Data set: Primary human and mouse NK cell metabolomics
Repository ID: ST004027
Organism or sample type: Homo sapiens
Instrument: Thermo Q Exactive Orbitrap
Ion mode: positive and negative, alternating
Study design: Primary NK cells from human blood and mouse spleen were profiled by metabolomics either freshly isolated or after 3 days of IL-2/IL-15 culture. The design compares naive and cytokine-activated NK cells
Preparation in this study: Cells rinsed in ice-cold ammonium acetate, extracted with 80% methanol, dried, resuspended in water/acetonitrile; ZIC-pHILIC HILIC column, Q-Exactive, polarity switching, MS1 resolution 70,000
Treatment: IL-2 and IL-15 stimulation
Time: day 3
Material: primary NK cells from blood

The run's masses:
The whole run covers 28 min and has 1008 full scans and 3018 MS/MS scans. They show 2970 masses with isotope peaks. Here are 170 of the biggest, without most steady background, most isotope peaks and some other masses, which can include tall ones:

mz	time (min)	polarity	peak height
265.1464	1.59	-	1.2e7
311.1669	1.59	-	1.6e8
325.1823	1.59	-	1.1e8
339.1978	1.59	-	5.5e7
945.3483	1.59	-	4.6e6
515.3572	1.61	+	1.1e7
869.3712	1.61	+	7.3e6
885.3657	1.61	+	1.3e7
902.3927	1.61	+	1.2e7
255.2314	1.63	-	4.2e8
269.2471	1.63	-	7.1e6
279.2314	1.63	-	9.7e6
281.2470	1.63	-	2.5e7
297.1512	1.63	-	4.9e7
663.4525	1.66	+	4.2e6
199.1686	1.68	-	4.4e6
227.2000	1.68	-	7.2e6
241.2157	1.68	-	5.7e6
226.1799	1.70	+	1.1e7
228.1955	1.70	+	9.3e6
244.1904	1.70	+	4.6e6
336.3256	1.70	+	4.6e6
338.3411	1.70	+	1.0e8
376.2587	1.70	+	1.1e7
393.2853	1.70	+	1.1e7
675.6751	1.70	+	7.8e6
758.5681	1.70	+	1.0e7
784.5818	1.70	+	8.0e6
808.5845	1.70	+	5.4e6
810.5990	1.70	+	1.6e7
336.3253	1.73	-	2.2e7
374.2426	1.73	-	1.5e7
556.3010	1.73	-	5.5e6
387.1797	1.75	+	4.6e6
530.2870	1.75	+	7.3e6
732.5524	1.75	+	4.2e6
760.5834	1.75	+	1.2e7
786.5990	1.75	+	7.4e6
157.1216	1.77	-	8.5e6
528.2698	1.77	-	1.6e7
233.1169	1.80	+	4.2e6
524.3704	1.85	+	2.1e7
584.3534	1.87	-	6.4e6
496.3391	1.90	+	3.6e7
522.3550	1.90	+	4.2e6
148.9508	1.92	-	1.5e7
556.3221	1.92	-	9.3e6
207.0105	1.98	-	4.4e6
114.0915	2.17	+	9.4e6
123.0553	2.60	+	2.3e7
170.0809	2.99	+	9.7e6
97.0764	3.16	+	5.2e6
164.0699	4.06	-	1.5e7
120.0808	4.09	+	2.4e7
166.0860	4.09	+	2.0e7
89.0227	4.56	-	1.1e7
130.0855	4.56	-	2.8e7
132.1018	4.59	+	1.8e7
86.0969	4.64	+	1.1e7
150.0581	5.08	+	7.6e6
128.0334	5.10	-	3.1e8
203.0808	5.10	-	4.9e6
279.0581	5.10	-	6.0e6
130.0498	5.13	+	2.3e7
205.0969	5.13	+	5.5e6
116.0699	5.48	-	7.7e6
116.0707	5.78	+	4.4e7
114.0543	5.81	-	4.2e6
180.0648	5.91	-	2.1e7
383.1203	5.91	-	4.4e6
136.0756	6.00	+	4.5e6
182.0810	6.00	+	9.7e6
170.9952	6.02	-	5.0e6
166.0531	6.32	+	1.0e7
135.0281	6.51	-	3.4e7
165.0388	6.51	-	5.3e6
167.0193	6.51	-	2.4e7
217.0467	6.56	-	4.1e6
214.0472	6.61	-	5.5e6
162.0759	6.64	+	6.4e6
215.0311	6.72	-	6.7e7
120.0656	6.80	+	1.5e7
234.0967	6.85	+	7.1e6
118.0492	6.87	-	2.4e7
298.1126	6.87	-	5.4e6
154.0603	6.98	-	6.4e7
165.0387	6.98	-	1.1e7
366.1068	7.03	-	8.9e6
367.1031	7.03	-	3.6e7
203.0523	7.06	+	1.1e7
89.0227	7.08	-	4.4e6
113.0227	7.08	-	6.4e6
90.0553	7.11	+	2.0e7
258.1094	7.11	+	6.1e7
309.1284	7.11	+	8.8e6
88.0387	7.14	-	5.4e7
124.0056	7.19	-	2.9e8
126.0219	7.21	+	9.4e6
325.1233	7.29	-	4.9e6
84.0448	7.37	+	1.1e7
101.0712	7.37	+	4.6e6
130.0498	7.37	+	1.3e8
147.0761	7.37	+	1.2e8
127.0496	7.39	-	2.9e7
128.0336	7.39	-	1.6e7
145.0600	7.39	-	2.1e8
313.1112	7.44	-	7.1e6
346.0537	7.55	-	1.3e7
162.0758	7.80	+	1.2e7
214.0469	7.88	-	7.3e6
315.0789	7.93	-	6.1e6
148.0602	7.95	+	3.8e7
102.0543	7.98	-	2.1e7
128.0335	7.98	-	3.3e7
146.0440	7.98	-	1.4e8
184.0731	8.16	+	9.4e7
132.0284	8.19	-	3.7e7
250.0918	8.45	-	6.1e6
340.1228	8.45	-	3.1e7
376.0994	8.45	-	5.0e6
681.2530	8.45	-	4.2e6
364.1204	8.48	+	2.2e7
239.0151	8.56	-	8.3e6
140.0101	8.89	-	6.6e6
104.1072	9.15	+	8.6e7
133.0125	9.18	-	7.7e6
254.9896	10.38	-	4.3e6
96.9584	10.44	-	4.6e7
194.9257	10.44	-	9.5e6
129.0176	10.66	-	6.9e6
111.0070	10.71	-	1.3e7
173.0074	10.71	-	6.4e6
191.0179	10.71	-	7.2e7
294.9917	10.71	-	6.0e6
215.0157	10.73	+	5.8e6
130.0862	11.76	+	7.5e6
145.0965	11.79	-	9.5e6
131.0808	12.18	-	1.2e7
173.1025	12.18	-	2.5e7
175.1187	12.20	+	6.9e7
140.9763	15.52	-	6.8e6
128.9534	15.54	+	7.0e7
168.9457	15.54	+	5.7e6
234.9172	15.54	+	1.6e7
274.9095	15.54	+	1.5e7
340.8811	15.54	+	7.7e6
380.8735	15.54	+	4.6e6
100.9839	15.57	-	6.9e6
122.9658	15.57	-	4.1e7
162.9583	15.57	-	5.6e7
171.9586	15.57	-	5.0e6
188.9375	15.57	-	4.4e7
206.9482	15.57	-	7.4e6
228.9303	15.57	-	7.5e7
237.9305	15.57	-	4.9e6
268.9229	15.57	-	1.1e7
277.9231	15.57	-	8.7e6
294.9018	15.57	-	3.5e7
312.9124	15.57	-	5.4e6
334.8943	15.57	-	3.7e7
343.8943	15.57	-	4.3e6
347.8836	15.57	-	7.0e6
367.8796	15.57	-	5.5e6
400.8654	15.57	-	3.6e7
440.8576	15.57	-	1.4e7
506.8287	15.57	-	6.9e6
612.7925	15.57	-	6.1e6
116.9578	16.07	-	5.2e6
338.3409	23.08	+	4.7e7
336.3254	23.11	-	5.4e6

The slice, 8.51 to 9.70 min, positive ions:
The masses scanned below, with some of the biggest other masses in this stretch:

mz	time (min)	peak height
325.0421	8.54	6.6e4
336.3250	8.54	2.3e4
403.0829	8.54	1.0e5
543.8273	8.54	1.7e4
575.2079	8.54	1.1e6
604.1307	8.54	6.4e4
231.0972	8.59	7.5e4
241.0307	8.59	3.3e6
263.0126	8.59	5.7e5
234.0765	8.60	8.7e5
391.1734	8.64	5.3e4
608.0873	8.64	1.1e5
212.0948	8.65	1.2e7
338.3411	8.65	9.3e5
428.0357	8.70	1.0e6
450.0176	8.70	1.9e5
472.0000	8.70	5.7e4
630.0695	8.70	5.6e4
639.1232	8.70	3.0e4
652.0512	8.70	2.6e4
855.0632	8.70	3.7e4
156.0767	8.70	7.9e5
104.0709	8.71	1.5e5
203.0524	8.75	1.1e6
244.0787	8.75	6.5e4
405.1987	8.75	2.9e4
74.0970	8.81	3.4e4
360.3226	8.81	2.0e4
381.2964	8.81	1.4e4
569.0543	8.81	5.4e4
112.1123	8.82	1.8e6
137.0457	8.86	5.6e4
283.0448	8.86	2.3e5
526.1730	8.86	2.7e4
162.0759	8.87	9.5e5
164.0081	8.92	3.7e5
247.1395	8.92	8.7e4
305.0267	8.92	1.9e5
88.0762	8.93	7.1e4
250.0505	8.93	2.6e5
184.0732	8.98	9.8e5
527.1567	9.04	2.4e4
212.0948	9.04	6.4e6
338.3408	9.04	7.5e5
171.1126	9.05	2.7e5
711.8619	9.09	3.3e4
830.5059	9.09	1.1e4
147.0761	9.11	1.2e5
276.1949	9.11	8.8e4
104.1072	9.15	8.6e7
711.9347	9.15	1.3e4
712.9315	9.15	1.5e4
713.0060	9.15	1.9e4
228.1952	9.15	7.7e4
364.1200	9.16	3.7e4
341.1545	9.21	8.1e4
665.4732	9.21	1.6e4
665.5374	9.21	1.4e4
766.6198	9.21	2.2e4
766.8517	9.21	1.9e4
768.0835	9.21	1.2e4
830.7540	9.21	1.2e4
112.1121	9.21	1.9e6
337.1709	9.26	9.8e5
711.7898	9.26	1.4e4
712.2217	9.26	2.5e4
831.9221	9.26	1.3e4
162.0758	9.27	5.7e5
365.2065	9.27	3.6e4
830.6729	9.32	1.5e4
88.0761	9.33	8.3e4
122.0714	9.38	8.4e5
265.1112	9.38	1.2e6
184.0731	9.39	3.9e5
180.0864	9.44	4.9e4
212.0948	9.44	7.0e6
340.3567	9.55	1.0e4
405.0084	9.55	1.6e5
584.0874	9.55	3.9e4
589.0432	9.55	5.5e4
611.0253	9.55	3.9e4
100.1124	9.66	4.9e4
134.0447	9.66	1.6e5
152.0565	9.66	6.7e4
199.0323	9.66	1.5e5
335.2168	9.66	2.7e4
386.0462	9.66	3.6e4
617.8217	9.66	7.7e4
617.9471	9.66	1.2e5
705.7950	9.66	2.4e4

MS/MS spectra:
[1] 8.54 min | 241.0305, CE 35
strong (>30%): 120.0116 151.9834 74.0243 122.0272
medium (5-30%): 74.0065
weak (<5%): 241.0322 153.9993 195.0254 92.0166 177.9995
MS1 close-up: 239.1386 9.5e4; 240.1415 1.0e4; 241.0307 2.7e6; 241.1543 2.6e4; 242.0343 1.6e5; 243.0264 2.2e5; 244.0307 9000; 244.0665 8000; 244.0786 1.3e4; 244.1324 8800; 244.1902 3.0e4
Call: Neutral formula C6H12N2O4S2 ([M+H]+); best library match Cystine, SMILES NC(CSSCC(N)C(=O)O)C(=O)O.
Fragment ions:
  74.0065 C2H4NS+
  74.0243 C2H4NO2+
  92.0166 C2H6NOS+
  120.0116 C3H6NO2S+
  122.0272 C3H8NO2S+
  151.9834 C3H6NO2S2+ loss of C3H7NO2
  153.9993 C3H8NO2S2+ loss of C3H5NO2
  177.9995 C5H8NO2S2+ loss of CH5NO2
  241.0322 C6H13N2O4S2+ (precursor)

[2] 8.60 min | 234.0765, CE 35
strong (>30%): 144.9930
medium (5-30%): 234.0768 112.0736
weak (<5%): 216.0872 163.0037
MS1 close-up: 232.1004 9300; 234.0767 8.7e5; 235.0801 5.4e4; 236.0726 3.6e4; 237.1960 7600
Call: Likely formula C7H17NO4S ([M+Na]+, ion C7H17NNaO4S+). Likely class: Organic sulfonic acids and derivatives.
Structure candidates for C7H17NO4S [M+Na]+, most likely first:
  C[N+](C)(CCO)CCCS(=O)(=O)[O-]: 0.33
  not listed: 0.67
Fragment ions:
  112.0736 C4H11NNaO+
  144.9930 C3H6NaO3S+ loss of C4H11NO
  234.0768 C7H17NNaO4S+ (precursor)

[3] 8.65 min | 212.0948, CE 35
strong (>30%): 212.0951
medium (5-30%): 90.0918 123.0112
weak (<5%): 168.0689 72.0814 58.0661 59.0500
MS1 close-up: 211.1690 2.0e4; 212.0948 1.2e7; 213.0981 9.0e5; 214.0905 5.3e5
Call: Composition C7H18NO4S+; not identified further.
Fragment ions:
  58.0661 C3H8N+
  59.0500 C3H7O+
  72.0814 C4H10N+
  90.0918 C4H12NO+
  123.0112 C3H7O3S+ loss of C4H11NO
  168.0689 C5H14NO3S+ loss of C2H4O
  212.0951 C7H18NO4S+ (precursor)

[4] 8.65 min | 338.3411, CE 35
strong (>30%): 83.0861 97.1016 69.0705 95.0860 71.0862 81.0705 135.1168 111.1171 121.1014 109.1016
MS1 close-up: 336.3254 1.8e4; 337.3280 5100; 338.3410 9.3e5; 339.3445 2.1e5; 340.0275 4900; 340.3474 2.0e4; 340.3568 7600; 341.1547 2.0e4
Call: Likely formula C22H43NO ([M+H]+, ion C22H44NO+).
Fragment ions:
  69.0705 C5H9+
  71.0862 C5H11+
  81.0705 C6H9+
  83.0861 C6H11+
  95.0860 C7H11+
  97.1016 C7H13+
  109.1016 C8H13+
  111.1171 C8H15+
  121.1014 C9H13+
  135.1168 C10H15+

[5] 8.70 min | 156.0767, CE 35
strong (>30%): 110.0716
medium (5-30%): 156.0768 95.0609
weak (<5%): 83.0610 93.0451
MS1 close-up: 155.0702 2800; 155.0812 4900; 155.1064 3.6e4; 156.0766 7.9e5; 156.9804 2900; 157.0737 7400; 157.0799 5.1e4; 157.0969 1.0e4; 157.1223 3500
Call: Likely histidine, NC(Cc1c[nH]cn1)C(=O)O or a close isomer (C6H9N3O2, [M+H]+).
Structure candidates for C6H9N3O2 [M+H]+, most likely first:
  histidine, NC(Cc1c[nH]cn1)C(=O)O: 0.45
  not listed: 0.55
Fragment ions:
  95.0609 C5H7N2+ loss of CH3NO2
  110.0716 C5H8N3+ loss of CH2O2
  156.0768 C6H10N3O2+ (precursor)

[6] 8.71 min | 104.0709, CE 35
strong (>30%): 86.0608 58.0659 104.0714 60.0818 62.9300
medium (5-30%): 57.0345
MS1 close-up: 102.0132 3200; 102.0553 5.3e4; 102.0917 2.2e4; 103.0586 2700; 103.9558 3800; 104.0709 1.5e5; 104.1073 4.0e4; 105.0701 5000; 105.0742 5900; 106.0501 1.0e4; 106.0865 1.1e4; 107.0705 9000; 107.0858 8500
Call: Likely formula C4H9NO2 ([M+H]+, ion C4H10NO2+).
Structure candidates for C4H9NO2 [M+H]+, most likely first:
  3-aminoisobutanoic acid, CC(CN)C(=O)O: 0.23
  not listed: 0.77
Fragment ions:
  57.0345 C3H5O+ loss of CH5NO
  58.0659 C3H8N+ loss of CH2O2
  60.0818 C3H10N+ loss of CO2
  86.0608 C4H8NO+ loss of H2O
  104.0714 C4H10NO2+ (precursor)

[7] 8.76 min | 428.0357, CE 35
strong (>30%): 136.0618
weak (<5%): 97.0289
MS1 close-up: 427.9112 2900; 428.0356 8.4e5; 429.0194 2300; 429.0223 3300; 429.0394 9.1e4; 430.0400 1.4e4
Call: Tentatively Adenosine 5'-diphosphate, Nc1ncnc2c1ncn2C1OC(COP(=O)(O)OP(=O)(O)O)C(O)C1O (C10H15N5O10P2, [M+H]+). Likely class: Purine nucleotides.
Structure candidates for C10H15N5O10P2 [M+H]+, most likely first:
  Adenosine 5'-diphosphate, Nc1ncnc2c1ncn2C1OC(COP(=O)(O)OP(=O)(O)O)C(O)C1O: 0.69
  Adenosine 3',5'-diphosphate, Nc1ncnc2c1ncn2C1OC(COP(=O)(O)O)C(OP(=O)(O)O)C1O: 0.05
  not listed: 0.26

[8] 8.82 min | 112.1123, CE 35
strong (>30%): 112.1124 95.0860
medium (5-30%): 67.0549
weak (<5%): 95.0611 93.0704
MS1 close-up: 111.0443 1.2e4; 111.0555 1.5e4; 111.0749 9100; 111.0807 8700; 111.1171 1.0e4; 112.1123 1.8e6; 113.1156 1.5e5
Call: Composition C7H14N+; not identified further.
Fragment ions:
  67.0549 C5H7+ loss of C2H7N
  95.0860 C7H11+ loss of NH3
  112.1124 C7H14N+ (precursor)

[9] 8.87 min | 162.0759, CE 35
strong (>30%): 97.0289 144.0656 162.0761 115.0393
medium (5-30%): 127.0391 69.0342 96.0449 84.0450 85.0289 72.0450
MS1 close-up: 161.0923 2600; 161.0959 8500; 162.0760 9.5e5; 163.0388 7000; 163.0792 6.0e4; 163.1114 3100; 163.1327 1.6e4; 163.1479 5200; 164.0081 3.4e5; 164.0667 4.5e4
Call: Composition C6H12NO4+; not identified further.
Fragment ions:
  69.0342 C4H5O+ loss of C2H7NO3
  72.0450 C3H6NO+ loss of C3H6O3
  84.0450 C4H6NO+ loss of C2H6O3
  85.0289 C4H5O2+ loss of C2H7NO2
  96.0449 C5H6NO+
  97.0289 C5H5O2+
  115.0393 C5H7O3+ loss of CH5NO
  127.0391 C6H7O3+ loss of H2O + NH3
  144.0656 C6H10NO3+ loss of H2O
  162.0761 C6H12NO4+ (precursor)

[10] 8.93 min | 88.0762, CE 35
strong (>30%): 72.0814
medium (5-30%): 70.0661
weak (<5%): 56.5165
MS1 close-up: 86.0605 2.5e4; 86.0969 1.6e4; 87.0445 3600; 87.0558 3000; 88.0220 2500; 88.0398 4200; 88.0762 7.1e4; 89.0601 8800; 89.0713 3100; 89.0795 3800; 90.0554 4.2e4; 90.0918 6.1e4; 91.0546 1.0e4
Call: Composition C4H10NO+; not identified further.

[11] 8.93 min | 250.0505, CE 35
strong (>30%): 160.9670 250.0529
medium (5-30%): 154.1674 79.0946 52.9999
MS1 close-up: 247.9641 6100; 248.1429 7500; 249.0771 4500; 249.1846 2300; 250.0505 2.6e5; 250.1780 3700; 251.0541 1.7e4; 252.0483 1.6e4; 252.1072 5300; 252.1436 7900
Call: Composition C7H17KNO4S+; not identified further. Another ion of the same compound would help confirm this.
Fragment ions:
  160.9670 C3H6KO3S+ loss of C4H11NO
  250.0529 C7H17KNO4S+ (precursor)

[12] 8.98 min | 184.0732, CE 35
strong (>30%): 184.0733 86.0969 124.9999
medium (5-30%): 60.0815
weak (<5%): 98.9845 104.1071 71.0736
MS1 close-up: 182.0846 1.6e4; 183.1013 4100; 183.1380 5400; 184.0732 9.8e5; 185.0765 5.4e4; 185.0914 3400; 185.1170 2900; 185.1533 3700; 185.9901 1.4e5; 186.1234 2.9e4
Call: Composition C5H15NO4P+; not identified further.
Fragment ions:
  60.0815 C3H10N+
  86.0969 C5H12N+ loss of H3PO4
  124.9999 C2H6O4P+ loss of C3H9N
  184.0733 C5H15NO4P+ (precursor)

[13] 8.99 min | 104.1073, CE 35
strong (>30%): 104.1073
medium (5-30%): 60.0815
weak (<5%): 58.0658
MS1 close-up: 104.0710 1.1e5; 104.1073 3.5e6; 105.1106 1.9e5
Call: Best ion formula, uncertain: C5H14NO+.
Fragment ions:
  58.0658 C3H8N+ loss of C2H6O
  60.0815 C3H10N+ loss of C2H4O
  104.1073 C5H14NO+ (precursor)

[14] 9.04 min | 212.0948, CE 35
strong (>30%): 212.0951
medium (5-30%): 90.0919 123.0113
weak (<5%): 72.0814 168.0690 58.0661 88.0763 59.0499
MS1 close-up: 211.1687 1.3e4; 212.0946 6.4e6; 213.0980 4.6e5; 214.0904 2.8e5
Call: Composition C7H18NO4S+; not identified further.
Fragment ions:
  58.0661 C3H8N+
  59.0499 C3H7O+
  72.0814 C4H10N+
  88.0763 C4H10NO+
  90.0919 C4H12NO+
  123.0113 C3H7O3S+ loss of C4H11NO
  168.0690 C5H14NO3S+ loss of C2H4O
  212.0951 C7H18NO4S+ (precursor)

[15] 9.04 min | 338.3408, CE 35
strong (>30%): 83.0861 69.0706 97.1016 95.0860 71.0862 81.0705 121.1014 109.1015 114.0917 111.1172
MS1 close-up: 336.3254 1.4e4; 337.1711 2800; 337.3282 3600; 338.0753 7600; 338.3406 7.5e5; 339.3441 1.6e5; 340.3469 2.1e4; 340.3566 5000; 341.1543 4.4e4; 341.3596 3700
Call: Likely formula C22H43NO ([M+H]+, ion C22H44NO+).
Fragment ions:
  69.0706 C5H9+
  71.0862 C5H11+
  81.0705 C6H9+
  83.0861 C6H11+
  95.0860 C7H11+
  97.1016 C7H13+
  109.1015 C8H13+
  111.1172 C8H15+
  114.0917 C6H12NO+
  121.1014 C9H13+

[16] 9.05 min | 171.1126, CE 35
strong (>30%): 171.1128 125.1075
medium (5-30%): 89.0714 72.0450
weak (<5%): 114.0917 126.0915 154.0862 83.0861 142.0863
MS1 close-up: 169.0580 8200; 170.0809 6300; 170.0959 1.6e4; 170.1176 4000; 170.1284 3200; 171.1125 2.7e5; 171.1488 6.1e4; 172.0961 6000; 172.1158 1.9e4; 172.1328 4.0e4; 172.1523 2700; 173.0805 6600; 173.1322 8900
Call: Composition C8H15N2O2+; not identified further.
Fragment ions:
  72.0450 C3H6NO+ loss of C5H9NO
  83.0861 C6H11+ loss of C2H4N2O2
  89.0714 C3H9N2O+ loss of C5H6O
  114.0917 C6H12NO+ loss of C2H3NO
  125.1075 C7H13N2+ loss of CH2O2
  126.0915 C7H12NO+ loss of CH3NO
  142.0863 C7H12NO2+ loss of CH3N
  154.0862 C8H12NO2+ loss of NH3
  171.1128 C8H15N2O2+ (precursor)

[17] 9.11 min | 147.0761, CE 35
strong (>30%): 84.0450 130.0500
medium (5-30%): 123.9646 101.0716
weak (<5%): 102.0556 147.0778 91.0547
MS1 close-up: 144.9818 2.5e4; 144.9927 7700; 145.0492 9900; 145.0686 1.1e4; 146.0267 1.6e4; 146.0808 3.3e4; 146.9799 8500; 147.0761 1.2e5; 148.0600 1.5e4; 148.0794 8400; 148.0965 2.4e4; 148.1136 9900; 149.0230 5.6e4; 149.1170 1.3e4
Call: Putatively Glutamine (C5H10N2O3, [M+H]+): NC(=O)CCC(N)C(=O)O.
Fragment ions:
  84.0450 C4H6NO+ loss of CH5NO2
  101.0716 C4H9N2O+ loss of CH2O2
  102.0556 C4H8NO2+ loss of CH3NO
  130.0500 C5H8NO3+ loss of NH3
  147.0778 C5H11N2O3+ (precursor)

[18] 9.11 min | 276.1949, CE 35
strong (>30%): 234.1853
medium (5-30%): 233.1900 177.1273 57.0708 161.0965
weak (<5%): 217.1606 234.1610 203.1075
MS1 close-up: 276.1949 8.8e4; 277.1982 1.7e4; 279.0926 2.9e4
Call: Composition C17H26NO2+; not identified further.
Structure candidates for C17H25NO2 [M+H]+, most likely first:
  CC(C)(C)c1cc(C2CC(=O)N2)cc(C(C)(C)C)c1O (in silico): 0.10
  3-(3,5-ditert-butyl-2-hydroxyphenyl)prop-2-enamide, CC(C)(C)c1cc(C=CC(N)=O)c(O)c(C(C)(C)C)c1: 0.03
  not listed: 0.87
Fragment ions:
  57.0708 C4H9+
  161.0965 C11H13O+
  177.1273 C12H17O+ loss of C5H9NO
  233.1900 C16H25O+ loss of HNCO
  234.1853 C15H24NO+ loss of C2H2O

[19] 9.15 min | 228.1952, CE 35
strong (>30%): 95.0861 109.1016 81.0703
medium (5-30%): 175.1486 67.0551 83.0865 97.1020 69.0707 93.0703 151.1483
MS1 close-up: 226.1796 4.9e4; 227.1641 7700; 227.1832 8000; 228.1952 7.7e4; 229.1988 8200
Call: Composition C13H26NO2+; not identified further.
Fragment ions:
  67.0551 C5H7+
  69.0707 C5H9+
  81.0703 C6H9+
  83.0865 C6H11+
  93.0703 C7H9+
  95.0861 C7H11+
  97.1020 C7H13+
  109.1016 C8H13+
  151.1483 C11H19+ loss of C2H7NO2
  175.1486 C13H19+ loss of 2 H2O + NH3

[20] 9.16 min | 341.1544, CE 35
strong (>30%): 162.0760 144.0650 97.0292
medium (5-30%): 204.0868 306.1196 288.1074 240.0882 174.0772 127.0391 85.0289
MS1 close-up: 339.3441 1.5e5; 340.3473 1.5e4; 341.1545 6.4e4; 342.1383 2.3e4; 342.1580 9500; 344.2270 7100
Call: Composition C12H25N2O9+; not identified further.
Fragment ions:
  85.0289 C4H5O2+
  97.0292 C5H5O2+
  127.0391 C6H7O3+
  144.0650 C6H10NO3+
  162.0760 C6H12NO4+
  174.0772 C7H12NO4+
  204.0868 C8H14NO5+
  240.0882 C11H14NO5+
  288.1074 C12H18NO7+ loss of 2 H2O + NH3
  306.1196 C12H20NO8+ loss of H2O + NH3

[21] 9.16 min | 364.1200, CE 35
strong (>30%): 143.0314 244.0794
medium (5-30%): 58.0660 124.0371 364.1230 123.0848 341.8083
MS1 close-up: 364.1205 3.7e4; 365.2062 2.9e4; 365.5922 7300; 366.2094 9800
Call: Likely formula C12H23NO10 ([M+Na]+, ion C12H23NNaO10+).
Fragment ions:
  58.0660 C3H8N+
  124.0371 C4H7NNaO2+
  143.0314 C4H8NaO4+
  244.0794 C8H15NNaO6+
  364.1230 C12H23NNaO10+ (precursor)

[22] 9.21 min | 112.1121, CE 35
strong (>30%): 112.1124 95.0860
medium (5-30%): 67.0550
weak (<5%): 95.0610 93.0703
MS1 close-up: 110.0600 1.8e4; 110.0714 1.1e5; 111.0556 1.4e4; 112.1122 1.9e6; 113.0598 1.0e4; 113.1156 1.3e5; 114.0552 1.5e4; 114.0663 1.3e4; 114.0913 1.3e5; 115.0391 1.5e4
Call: Composition C7H14N+; not identified further.
Fragment ions:
  67.0550 C5H7+ loss of C2H7N
  95.0860 C7H11+ loss of NH3
  112.1124 C7H14N+ (precursor)

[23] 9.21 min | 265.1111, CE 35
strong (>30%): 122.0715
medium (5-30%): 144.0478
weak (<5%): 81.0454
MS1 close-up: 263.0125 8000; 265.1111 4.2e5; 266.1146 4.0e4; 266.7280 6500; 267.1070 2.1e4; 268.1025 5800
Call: Composition C12H17N4OS+; not identified further. Likely class: Diazines.
Fragment ions:
  81.0454 C4H5N2+
  122.0715 C6H8N3+
  144.0478 C6H10NOS+

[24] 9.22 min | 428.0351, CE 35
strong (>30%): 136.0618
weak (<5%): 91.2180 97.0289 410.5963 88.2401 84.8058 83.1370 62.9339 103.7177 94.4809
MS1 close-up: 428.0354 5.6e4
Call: [M+H]+ of C10H15N5O10P2; a weak lead is Adenosine 5'-diphosphate, Nc1ncnc2c1ncn2C1OC(COP(=O)(O)OP(=O)(O)O)C(O)C1O or something close to it. Likely class: Purine nucleotides.
Structure candidates for C10H15N5O10P2 [M+H]+, most likely first:
  Adenosine 5'-diphosphate, Nc1ncnc2c1ncn2C1OC(COP(=O)(O)OP(=O)(O)O)C(O)C1O: 0.32
  Adenosine 3',5'-diphosphate, Nc1ncnc2c1ncn2C1OC(COP(=O)(O)O)C(OP(=O)(O)O)C1O: 0.17
  adenosine-2'-5'-diphosphate, Nc1ncnc2c1ncn2C1OC(COP(=O)(O)O)C(O)C1OP(=O)(O)O: 0.15
  not listed: 0.36
Fragment ions:
  97.0289 C5H5O2+

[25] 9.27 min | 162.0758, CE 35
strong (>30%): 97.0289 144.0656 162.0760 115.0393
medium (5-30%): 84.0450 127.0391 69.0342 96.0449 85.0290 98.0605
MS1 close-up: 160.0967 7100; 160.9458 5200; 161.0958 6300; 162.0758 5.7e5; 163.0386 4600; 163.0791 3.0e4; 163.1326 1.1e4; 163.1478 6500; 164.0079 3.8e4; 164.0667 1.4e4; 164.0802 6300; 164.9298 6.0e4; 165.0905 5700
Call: Composition C6H12NO4+; not identified further.
Fragment ions:
  69.0342 C4H5O+ loss of C2H7NO3
  84.0450 C4H6NO+ loss of C2H6O3
  85.0290 C4H5O2+ loss of C2H7NO2
  96.0449 C5H6NO+
  97.0289 C5H5O2+
  98.0605 C5H8NO+ loss of CH2O2 + H2O
  115.0393 C5H7O3+ loss of CH5NO
  127.0391 C6H7O3+ loss of H2O + NH3
  144.0656 C6H10NO3+ loss of H2O
  162.0760 C6H12NO4+ (precursor)

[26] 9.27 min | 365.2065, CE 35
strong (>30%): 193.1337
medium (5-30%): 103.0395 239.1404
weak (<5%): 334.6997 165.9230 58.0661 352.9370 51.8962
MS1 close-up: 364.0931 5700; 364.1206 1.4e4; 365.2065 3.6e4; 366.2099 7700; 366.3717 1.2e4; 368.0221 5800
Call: Ranked ion formulas (unconfirmed): C19H29N2O5+ 0.52. The first would be C19H28N2O5 as [M+H]+. Assuming C19H29N2O5+: assigned ions: 239.1404 C12H19N2O3+, 193.1337 C11H17N2O+, 103.0395 C4H7O3+.

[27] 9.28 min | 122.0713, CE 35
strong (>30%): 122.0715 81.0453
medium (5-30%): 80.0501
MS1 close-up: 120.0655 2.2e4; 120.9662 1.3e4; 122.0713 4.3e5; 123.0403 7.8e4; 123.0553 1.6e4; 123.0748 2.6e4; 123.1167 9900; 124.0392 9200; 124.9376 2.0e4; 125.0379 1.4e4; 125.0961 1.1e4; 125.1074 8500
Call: Appears at about the same time as scan 23, which has this ion among its fragments, so it may be a piece formed before the scan. From this scan alone: Composition C6H8N3+; not identified further.
Fragment ions:
  80.0501 C5H6N+ loss of CH2N2
  81.0453 C4H5N2+ loss of C2H3N
  122.0715 C6H8N3+ (precursor)

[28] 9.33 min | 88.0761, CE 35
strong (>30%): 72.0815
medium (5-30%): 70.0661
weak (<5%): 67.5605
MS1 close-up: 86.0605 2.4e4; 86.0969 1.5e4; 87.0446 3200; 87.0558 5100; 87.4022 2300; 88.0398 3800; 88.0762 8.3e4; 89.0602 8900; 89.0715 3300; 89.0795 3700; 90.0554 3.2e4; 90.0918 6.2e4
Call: Best ion formula, uncertain: C4H10NO+.

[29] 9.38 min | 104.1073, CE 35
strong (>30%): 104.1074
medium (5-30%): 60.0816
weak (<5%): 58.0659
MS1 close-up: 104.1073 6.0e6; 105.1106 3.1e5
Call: Best ion formula, uncertain: C5H14NO+.
Fragment ions:
  58.0659 C3H8N+ loss of C2H6O
  60.0816 C3H10N+ loss of C2H4O
  104.1074 C5H14NO+ (precursor)

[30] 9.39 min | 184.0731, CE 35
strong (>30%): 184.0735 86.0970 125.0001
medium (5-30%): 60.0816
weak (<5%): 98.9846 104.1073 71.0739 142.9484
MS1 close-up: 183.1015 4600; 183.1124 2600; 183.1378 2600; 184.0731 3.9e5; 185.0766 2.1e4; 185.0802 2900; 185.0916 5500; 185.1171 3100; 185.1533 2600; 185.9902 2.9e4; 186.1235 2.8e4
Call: Composition C5H15NO4P+; not identified further.
Fragment ions:
  60.0816 C3H10N+
  86.0970 C5H12N+ loss of H3PO4
  98.9846 H4O4P+ loss of C5H11N
  125.0001 C2H6O4P+ loss of C3H9N
  184.0735 C5H15NO4P+ (precursor)

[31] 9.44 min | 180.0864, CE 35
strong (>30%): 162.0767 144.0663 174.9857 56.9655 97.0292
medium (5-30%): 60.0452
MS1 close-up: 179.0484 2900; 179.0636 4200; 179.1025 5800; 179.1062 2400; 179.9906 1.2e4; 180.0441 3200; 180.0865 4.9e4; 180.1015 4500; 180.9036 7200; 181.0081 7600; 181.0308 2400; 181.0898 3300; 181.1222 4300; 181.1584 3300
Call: Likely formula C6H13NO5 ([M+H]+, ion C6H14NO5+).
Structure candidates for C6H13NO5 [M+H]+, most likely first:
  Glucosamine, NC1C(O)OC(CO)C(O)C1O: 0.29
  2-amino-3,4,5,6-tetrahydroxyhexanal, NC(C=O)C(O)C(O)C(O)CO: 0.05
  Nojirimycin, OCC1NC(O)C(O)C(O)C1O: 0.04
  Kanosamine, NC(C(O)C=O)C(O)C(O)CO: 0.03
  not listed: 0.59
Fragment ions:
  60.0452 C2H6NO+
  97.0292 C5H5O2+
  144.0663 C6H10NO3+ loss of 2 H2O
  162.0767 C6H12NO4+ loss of H2O

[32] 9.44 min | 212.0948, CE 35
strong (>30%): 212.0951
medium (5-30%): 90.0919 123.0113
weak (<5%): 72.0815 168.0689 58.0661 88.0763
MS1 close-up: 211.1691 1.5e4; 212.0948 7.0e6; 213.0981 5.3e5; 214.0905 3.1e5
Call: Composition C7H18NO4S+; not identified further. Likely class: Organic sulfonic acids and derivatives.
Fragment ions:
  58.0661 C3H8N+
  72.0815 C4H10N+
  88.0763 C4H10NO+
  90.0919 C4H12NO+
  123.0113 C3H7O3S+ loss of C4H11NO
  168.0689 C5H14NO3S+ loss of C2H4O
  212.0951 C7H18NO4S+ (precursor)

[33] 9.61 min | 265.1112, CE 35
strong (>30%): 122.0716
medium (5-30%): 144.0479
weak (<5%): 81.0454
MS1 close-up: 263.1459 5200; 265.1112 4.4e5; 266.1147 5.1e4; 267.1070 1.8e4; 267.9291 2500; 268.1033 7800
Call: Composition C12H17N4OS+; not identified further.
Fragment ions:
  81.0454 C4H5N2+
  122.0716 C6H8N3+
  144.0479 C6H10NOS+

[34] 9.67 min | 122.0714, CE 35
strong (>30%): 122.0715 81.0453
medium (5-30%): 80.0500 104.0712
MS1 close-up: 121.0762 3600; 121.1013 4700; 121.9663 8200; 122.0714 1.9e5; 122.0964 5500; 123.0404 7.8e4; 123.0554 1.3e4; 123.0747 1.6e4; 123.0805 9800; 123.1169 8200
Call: This mass peaks at the same time as that of scan 23, which has this ion among its fragments, so it may be a piece broken off in the ion source. Going by this scan only: Composition C6H8N3+; not identified further.
Fragment ions:
  80.0500 C5H6N+ loss of CH2N2
  81.0453 C4H5N2+ loss of C2H3N
  122.0715 C6H8N3+ (precursor)

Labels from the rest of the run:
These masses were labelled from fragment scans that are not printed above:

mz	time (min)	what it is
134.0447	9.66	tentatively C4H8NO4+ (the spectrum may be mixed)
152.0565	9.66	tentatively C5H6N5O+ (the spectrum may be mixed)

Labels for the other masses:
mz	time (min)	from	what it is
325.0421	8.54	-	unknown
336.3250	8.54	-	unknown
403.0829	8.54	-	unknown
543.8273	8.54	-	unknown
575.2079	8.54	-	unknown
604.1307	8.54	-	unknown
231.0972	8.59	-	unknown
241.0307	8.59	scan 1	putatively Cystine, C6H12N2O4S2 [M+H]+
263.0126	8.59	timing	probably [M+Na]+ of the molecule that gives 241.0307 (putatively Cystine)
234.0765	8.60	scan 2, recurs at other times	probably C7H17NO4S [M+Na]+ (perhaps background, or a peak's tail)
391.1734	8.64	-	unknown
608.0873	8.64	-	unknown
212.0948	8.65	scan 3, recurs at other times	C7H18NO4S+ (perhaps background, or a peak's tail)
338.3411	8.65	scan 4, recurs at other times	probably C22H43NO [M+H]+ (perhaps background, or a peak's tail)
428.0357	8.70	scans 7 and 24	tentatively Adenosine 5'-diphosphate, C10H15N5O10P2 [M+H]+
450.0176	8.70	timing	probably [M+Na]+ of the molecule that gives 428.0357 (tentatively Adenosine 5'-diphosphate)
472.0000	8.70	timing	probably [M+2Na-H]+ of the molecule that gives 428.0357 (tentatively Adenosine 5'-diphosphate)
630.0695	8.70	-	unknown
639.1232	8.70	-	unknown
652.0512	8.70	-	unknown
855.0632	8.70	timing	probably [2M+H]+ of the molecule that gives 428.0357 (tentatively Adenosine 5'-diphosphate)
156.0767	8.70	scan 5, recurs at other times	likely histidine or an isomer, C6H9N3O2 [M+H]+ (perhaps background, or a peak's tail)
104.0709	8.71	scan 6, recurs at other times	probably C4H9NO2 [M+H]+ (perhaps background, or a peak's tail)
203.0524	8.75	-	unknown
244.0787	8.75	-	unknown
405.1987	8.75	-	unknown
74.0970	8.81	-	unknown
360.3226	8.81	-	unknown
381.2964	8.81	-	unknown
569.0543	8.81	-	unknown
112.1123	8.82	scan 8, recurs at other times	C7H14N+ (perhaps background, or a peak's tail)
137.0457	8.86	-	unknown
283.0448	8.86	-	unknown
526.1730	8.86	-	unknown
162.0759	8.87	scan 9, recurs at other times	C6H12NO4+ (perhaps background, or a peak's tail)
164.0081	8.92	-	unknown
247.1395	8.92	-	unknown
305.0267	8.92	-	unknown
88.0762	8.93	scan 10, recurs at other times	probably C4H10NO+ (perhaps background, or a peak's tail)
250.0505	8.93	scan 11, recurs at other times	probably C7H17KNO4S+ (perhaps background, or a peak's tail)
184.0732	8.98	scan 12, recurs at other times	C5H15NO4P+ (perhaps background, or a peak's tail)
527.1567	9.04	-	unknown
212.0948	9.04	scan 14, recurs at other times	C7H18NO4S+ (perhaps background, or a peak's tail)
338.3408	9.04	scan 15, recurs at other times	probably C22H43NO [M+H]+ (perhaps background, or a peak's tail)
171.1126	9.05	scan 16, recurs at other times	C8H15N2O2+ (perhaps background, or a peak's tail)
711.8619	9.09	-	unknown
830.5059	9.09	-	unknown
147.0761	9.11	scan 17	putatively Glutamine, C5H10N2O3 [M+H]+
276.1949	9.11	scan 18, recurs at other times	C17H26NO2+ (perhaps background, or a peak's tail)
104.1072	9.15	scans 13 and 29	tentatively C5H14NO+
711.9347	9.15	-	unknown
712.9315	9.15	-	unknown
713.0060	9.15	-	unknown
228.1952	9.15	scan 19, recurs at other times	C13H26NO2+ (perhaps background, or a peak's tail)
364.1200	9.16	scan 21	probably C12H23NO10 [M+Na]+
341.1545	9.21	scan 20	C12H25N2O9+
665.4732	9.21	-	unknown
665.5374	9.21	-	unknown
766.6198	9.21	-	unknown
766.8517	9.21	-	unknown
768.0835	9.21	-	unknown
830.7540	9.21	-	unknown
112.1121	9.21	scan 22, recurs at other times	C7H14N+ (perhaps background, or a peak's tail)
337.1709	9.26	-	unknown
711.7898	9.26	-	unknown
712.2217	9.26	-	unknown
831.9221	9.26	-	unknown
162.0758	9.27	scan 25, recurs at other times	C6H12NO4+ (perhaps background, or a peak's tail)
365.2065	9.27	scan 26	unknown
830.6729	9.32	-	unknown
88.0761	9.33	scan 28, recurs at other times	tentatively C4H10NO+ (perhaps background, or a peak's tail)
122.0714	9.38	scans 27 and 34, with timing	C6H8N3+, probably an in-source fragment of the molecule that gives 265.1112 (C12H17N4OS+)
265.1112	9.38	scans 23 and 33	C12H17N4OS+
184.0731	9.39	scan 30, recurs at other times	C5H15NO4P+ (perhaps background, or a peak's tail)
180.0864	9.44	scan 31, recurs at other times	probably C6H13NO5 [M+H]+ (perhaps background, or a peak's tail)
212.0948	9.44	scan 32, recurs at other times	C7H18NO4S+ (perhaps background, or a peak's tail)
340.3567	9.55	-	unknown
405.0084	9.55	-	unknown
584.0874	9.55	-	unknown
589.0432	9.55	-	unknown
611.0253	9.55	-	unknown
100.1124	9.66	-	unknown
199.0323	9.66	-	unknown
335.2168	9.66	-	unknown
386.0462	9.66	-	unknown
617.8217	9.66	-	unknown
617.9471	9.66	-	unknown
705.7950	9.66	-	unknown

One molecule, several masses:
- At 8.59 min, 2 masses probably come from one molecule, putatively Cystine (C6H12N2O4S2): 241.0307 [M+H]+ and 263.0126 [M+Na]+.
- At 8.70 min, 4 masses probably come from one molecule, tentatively Adenosine 5'-diphosphate (C10H15N5O10P2): 428.0357 [M+H]+, 450.0176 [M+Na]+, 472.0000 [M+2Na-H]+ and 855.0632 [2M+H]+.